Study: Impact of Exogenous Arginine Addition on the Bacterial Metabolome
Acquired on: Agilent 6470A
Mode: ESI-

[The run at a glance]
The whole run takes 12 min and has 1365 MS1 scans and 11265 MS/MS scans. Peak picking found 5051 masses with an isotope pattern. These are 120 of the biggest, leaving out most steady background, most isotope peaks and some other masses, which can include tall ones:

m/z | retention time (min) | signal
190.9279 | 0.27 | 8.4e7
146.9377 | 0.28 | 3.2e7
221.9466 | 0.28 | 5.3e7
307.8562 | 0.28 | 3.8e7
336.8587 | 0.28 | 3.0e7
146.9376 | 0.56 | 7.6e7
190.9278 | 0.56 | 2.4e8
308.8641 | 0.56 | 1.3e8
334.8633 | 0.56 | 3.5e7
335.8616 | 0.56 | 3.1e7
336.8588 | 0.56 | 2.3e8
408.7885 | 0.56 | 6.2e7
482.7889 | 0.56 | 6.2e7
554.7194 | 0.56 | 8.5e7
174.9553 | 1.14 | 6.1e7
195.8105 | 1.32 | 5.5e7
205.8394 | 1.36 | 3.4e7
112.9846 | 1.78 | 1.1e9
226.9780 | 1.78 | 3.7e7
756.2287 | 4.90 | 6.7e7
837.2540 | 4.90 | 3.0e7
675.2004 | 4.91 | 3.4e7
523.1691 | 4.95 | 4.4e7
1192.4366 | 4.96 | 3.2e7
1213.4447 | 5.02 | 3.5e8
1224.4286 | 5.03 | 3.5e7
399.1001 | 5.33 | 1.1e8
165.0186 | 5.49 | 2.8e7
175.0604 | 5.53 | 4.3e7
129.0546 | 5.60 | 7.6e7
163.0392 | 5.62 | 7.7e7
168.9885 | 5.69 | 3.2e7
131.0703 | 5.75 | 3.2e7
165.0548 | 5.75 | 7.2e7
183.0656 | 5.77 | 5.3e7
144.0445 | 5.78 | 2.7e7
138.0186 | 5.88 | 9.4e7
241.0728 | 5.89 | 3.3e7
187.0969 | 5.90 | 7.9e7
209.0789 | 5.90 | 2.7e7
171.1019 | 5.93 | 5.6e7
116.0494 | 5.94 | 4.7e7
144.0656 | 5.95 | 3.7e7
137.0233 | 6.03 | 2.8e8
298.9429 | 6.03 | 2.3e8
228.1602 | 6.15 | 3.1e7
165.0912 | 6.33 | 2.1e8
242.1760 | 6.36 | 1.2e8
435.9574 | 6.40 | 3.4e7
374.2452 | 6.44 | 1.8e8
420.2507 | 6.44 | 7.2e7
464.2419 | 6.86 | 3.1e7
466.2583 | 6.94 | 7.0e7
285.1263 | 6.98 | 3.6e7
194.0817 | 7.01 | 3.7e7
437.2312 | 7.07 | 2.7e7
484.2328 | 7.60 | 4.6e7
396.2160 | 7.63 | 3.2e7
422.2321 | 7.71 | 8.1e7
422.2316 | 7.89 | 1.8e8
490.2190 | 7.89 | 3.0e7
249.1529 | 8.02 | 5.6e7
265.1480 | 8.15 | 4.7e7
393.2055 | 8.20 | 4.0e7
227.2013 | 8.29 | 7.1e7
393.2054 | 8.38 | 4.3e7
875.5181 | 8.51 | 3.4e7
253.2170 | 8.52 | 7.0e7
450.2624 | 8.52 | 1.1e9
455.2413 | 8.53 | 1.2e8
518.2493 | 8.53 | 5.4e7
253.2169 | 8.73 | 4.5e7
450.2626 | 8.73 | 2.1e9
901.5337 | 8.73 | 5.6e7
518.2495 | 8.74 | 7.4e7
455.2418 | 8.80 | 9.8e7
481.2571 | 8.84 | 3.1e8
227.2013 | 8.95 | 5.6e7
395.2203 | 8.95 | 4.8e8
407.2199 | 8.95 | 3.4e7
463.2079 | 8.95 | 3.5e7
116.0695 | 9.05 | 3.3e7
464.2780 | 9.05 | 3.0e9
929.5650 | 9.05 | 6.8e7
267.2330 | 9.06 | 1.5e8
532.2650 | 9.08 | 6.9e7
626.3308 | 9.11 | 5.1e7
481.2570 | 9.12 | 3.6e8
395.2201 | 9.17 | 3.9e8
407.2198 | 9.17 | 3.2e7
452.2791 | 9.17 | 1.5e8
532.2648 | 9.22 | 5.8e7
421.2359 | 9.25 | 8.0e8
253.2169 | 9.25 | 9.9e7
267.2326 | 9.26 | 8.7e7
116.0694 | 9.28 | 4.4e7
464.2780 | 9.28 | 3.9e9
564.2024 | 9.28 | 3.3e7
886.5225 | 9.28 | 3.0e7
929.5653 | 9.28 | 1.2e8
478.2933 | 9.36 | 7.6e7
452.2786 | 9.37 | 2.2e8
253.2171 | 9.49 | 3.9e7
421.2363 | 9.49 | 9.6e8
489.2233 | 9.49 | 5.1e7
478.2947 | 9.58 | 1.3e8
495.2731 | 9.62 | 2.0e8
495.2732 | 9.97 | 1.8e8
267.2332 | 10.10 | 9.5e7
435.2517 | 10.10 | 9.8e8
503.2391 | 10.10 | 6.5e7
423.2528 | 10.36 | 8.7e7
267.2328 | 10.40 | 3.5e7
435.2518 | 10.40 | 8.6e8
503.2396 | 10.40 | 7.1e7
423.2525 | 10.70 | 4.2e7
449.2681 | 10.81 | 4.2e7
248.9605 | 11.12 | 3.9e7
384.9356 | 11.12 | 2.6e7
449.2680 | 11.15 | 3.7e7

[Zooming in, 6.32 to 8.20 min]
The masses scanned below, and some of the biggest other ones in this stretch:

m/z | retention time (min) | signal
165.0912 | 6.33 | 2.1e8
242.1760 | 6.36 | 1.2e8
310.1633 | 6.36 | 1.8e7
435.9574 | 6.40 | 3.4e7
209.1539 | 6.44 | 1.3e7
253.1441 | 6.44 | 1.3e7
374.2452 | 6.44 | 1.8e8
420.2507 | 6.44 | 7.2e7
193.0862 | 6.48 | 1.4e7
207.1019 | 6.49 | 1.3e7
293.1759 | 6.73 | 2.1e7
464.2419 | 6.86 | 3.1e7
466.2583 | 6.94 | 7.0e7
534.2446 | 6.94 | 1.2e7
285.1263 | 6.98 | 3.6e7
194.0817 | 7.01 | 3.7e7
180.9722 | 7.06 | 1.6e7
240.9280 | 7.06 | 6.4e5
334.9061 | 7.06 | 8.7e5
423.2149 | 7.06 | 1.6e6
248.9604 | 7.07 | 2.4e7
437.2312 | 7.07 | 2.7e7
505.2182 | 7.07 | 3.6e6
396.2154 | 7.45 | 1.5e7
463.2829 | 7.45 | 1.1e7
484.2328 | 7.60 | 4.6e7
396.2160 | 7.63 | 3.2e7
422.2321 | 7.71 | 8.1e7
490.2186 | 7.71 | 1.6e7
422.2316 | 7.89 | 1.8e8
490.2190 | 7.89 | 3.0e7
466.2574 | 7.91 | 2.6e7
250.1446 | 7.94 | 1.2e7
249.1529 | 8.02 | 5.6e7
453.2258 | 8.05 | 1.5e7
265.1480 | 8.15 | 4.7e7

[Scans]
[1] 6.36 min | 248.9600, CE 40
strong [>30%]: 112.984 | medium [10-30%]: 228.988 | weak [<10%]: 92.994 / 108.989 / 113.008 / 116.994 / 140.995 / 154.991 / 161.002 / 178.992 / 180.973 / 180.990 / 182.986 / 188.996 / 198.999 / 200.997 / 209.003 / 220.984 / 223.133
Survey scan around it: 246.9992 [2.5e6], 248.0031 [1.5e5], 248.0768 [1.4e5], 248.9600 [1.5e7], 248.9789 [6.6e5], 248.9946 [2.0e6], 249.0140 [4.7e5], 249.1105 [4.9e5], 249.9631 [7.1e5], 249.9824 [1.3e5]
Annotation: Likely salt cluster ion: C4O4F6Na-.

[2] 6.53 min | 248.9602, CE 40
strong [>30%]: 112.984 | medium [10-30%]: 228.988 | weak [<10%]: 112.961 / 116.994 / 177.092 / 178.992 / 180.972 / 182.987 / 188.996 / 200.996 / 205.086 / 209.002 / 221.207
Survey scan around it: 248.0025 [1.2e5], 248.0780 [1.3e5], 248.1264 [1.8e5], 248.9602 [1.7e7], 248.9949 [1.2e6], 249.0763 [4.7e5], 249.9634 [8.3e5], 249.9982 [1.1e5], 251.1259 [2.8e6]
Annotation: Likely salt cluster ion: C4O4F6Na-.

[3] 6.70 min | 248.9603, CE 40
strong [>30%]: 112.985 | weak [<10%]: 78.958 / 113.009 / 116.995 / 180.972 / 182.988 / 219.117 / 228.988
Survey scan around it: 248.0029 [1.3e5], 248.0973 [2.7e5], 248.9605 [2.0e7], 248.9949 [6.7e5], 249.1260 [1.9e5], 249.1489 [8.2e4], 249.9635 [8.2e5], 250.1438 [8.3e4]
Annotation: Likely salt cluster ion: C4O4F6Na-.

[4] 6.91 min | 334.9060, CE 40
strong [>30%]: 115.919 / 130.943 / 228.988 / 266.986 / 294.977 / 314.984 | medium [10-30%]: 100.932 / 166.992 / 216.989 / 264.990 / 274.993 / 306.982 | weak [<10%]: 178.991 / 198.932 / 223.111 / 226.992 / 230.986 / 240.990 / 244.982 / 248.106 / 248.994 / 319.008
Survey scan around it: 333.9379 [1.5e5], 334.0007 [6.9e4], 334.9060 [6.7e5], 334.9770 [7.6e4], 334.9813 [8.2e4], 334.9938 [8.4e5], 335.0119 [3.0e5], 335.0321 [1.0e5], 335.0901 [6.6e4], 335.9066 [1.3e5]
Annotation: Likely inorganic or metal-containing ion. The spectrum may be mixed.

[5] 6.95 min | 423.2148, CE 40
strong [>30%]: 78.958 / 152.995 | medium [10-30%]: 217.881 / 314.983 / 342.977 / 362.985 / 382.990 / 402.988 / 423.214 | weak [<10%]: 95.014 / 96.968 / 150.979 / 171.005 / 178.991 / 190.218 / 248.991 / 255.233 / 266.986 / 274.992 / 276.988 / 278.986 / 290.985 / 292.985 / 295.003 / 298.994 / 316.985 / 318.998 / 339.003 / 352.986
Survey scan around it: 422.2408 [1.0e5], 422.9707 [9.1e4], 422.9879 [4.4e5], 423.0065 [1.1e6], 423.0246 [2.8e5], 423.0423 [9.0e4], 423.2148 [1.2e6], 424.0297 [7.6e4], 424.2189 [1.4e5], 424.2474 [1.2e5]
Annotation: A weak lead: PA 16:0, C19H37O8P, [M-H]-. The spectrum may be mixed.
Peak formulas, by exact mass: 423.214 precursor; 255.233 C16H31O2-; 152.995 C3H6O5P-; 96.968 H2O4P-; 78.958 O3P-

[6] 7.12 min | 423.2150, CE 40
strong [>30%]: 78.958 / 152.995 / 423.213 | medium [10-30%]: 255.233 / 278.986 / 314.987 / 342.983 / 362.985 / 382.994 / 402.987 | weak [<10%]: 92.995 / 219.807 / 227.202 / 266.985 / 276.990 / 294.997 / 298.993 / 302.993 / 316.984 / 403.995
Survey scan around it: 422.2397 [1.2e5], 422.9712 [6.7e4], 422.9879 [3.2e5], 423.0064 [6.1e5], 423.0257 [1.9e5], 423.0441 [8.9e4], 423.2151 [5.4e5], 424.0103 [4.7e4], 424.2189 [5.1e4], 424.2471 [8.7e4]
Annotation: A weak lead: PA 16:0, C19H37O8P, [M-H]-. The spectrum may be mixed.
Peak formulas, by exact mass: 423.213 precursor; 255.233 C16H31O2-; 227.202 C14H27O2-; 152.995 C3H6O5P-; 78.958 O3P-

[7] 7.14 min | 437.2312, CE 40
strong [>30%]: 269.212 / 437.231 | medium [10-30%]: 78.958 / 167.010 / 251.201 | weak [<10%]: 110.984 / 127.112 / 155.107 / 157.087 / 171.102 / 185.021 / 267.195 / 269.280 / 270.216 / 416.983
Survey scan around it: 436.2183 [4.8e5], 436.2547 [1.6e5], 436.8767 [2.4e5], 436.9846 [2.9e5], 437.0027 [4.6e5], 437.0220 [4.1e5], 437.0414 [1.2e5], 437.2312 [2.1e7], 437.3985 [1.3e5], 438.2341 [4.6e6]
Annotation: Likely formula C20H39O8P ([M-H]-, ion C20H38O8P-).
Peak formulas, by exact mass: 437.231 precursor; 269.212 C16H29O3-; 251.201 C16H27O2-; 171.102 C9H15O3-; 167.010 C4H8O5P-; 155.107 C9H15O2-; 110.984 CH4O4P-; 78.958 O3P-

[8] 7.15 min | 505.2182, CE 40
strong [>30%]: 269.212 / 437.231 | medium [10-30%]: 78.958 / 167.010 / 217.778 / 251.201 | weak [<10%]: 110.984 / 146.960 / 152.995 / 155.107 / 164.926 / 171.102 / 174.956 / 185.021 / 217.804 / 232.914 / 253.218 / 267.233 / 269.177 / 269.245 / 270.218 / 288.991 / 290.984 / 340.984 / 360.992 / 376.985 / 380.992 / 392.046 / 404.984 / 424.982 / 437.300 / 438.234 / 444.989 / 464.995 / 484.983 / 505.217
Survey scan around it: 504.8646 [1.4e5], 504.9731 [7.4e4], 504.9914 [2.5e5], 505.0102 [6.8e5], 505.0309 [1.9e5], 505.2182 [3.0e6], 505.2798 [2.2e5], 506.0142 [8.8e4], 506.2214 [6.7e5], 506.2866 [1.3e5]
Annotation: This mass peaks at the same time as that of scan 5, and the two masses fit one molecule, C19H37O8P, as [M-H]- there and [M-H+CH3COONa]- here. That would make the ion C21H39NaO10P-.
Peak formulas, by exact mass: 505.217 precursor; 437.231 C20H38O8P- (CHNaO2 lost); 269.212 C16H29O3-; 267.233 C17H31O2-; 253.218 C16H29O2-; 251.201 C16H27O2-; 171.102 C9H15O3-; 155.107 C9H15O2-; 78.958 O3P-

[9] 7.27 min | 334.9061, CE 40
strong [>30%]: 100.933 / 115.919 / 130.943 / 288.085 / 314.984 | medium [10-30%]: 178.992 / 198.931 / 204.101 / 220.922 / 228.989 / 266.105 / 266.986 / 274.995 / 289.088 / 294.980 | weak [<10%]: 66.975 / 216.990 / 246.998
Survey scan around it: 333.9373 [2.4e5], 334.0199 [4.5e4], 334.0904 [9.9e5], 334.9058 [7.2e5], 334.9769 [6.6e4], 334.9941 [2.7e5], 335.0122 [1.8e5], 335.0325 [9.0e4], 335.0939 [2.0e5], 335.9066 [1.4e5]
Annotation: Likely inorganic or metal-containing ion. This scan alone may not settle the call. The spectrum may be mixed.

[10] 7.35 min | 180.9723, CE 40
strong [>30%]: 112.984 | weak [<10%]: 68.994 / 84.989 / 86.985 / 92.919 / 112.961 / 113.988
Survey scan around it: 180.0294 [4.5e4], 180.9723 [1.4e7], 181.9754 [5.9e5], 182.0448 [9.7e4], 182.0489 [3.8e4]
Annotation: Likely inorganic or metal-containing ion.

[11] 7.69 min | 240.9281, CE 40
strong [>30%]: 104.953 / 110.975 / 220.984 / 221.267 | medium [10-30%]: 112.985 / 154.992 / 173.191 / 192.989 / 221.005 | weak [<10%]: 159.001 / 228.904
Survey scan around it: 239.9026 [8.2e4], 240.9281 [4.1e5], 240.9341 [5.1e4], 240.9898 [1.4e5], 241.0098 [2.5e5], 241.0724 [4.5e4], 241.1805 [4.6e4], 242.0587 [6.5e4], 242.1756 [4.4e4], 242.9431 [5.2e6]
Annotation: Likely inorganic or metal-containing ion. The spectrum may be mixed.

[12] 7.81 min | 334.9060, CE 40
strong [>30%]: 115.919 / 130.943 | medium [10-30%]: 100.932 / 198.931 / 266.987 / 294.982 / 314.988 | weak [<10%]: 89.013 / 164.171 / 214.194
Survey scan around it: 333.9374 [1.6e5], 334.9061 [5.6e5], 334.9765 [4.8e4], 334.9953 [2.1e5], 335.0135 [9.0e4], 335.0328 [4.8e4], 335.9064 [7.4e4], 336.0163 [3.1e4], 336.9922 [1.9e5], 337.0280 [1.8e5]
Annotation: Likely inorganic or metal-containing ion.

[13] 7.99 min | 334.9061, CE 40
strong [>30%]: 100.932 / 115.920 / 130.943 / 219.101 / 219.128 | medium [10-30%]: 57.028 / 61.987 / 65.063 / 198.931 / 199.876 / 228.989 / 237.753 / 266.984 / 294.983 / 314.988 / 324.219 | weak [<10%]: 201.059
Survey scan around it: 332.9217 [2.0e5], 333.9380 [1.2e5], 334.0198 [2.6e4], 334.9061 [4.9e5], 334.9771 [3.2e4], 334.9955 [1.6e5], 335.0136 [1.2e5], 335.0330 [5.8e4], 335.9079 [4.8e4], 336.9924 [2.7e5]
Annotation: Likely inorganic or metal-containing ion. This scan alone may not settle the call.

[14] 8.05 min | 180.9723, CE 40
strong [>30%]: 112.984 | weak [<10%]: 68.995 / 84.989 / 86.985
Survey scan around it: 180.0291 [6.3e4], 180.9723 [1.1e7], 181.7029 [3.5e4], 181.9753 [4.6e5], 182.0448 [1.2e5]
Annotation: Likely inorganic or metal-containing ion.

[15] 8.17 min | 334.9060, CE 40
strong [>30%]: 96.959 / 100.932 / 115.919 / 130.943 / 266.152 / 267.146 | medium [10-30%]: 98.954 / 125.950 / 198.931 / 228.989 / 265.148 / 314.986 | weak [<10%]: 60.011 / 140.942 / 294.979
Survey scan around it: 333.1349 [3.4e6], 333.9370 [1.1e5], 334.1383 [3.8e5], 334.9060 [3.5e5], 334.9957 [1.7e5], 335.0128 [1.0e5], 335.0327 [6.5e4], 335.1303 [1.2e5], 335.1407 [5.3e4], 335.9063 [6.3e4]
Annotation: Likely inorganic or metal-containing ion. This scan alone may not settle the call. The spectrum may be mixed.

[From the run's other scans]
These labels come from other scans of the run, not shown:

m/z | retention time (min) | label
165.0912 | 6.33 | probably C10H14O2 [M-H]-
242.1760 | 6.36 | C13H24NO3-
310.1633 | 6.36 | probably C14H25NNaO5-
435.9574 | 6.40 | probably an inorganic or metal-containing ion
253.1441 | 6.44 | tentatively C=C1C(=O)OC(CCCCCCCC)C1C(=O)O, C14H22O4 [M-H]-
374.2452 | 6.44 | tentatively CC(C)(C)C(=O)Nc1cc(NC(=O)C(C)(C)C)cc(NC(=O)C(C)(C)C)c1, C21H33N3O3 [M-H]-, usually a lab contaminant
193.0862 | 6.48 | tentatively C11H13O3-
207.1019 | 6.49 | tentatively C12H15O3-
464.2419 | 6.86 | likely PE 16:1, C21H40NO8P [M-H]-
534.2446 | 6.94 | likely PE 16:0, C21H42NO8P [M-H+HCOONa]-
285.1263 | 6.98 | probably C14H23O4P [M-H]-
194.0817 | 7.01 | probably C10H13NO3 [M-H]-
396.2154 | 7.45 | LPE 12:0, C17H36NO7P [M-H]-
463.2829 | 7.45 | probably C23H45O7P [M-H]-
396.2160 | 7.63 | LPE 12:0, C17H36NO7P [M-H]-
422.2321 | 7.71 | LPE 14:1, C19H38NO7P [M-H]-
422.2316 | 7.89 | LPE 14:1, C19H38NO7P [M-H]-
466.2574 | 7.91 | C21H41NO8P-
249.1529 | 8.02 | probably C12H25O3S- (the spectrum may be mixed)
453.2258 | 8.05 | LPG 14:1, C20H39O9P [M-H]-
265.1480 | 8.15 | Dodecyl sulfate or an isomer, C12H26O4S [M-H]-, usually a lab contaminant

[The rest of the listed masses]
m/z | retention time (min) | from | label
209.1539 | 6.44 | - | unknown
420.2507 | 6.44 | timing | probably [M+HCOO]- of the molecule that gives 374.2452 (C21H33N3O3), usually a lab contaminant
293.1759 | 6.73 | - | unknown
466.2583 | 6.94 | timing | probably [M-H]- of the molecule that gives 534.2446 (likely PE 16:0)
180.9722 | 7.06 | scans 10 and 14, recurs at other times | probably an inorganic or metal-containing ion (perhaps background, or a peak's tail)
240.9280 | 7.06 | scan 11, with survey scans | probably an isotope peak of 238.9311
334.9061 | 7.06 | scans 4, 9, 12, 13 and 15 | probably an inorganic or metal-containing ion
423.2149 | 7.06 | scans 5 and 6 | tentatively PA 16:0, C19H37O8P [M-H]- (the spectrum may be mixed)
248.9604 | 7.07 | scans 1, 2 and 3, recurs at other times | probably a salt cluster ion (perhaps background, or a peak's tail)
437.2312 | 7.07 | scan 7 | probably C20H39O8P [M-H]-
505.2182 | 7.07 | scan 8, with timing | probably [M-H+CH3COONa]- of the molecule that gives 423.2149 (tentatively PA 16:0)
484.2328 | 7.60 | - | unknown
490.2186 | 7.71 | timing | probably [M-H+HCOONa]- of the molecule that gives 422.2321 (LPE 14:1)
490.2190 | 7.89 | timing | probably [M-H+HCOONa]- of the molecule that gives 422.2316 (LPE 14:1)
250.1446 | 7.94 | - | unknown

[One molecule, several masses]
- At 6.44 min, 2 masses probably come from one molecule, tentatively CC(C)(C)C(=O)Nc1cc(NC(=O)C(C)(C)C)cc(NC(=O)C(C)(C)C)c1 (C21H33N3O3), usually a lab contaminant: 374.2452 [M-H]- and 420.2507 [M+HCOO]-.
- At 6.94 min, 2 masses probably come from one molecule, likely PE 16:0 (C21H42NO8P): 534.2446 [M-H+HCOONa]- and 466.2583 [M-H]-.
- At 7.06 min, 2 masses probably come from one molecule, tentatively PA 16:0 (C19H37O8P): 423.2149 [M-H]- and 505.2182 [M-H+CH3COONa]-.
- At 7.71 min, 2 masses probably come from one molecule, LPE 14:1 (C19H38NO7P): 422.2321 [M-H]- and 490.2186 [M-H+HCOONa]-.
- At 7.89 min, 2 masses probably come from one molecule, LPE 14:1 (C19H38NO7P): 422.2316 [M-H]- and 490.2190 [M-H+HCOONa]-.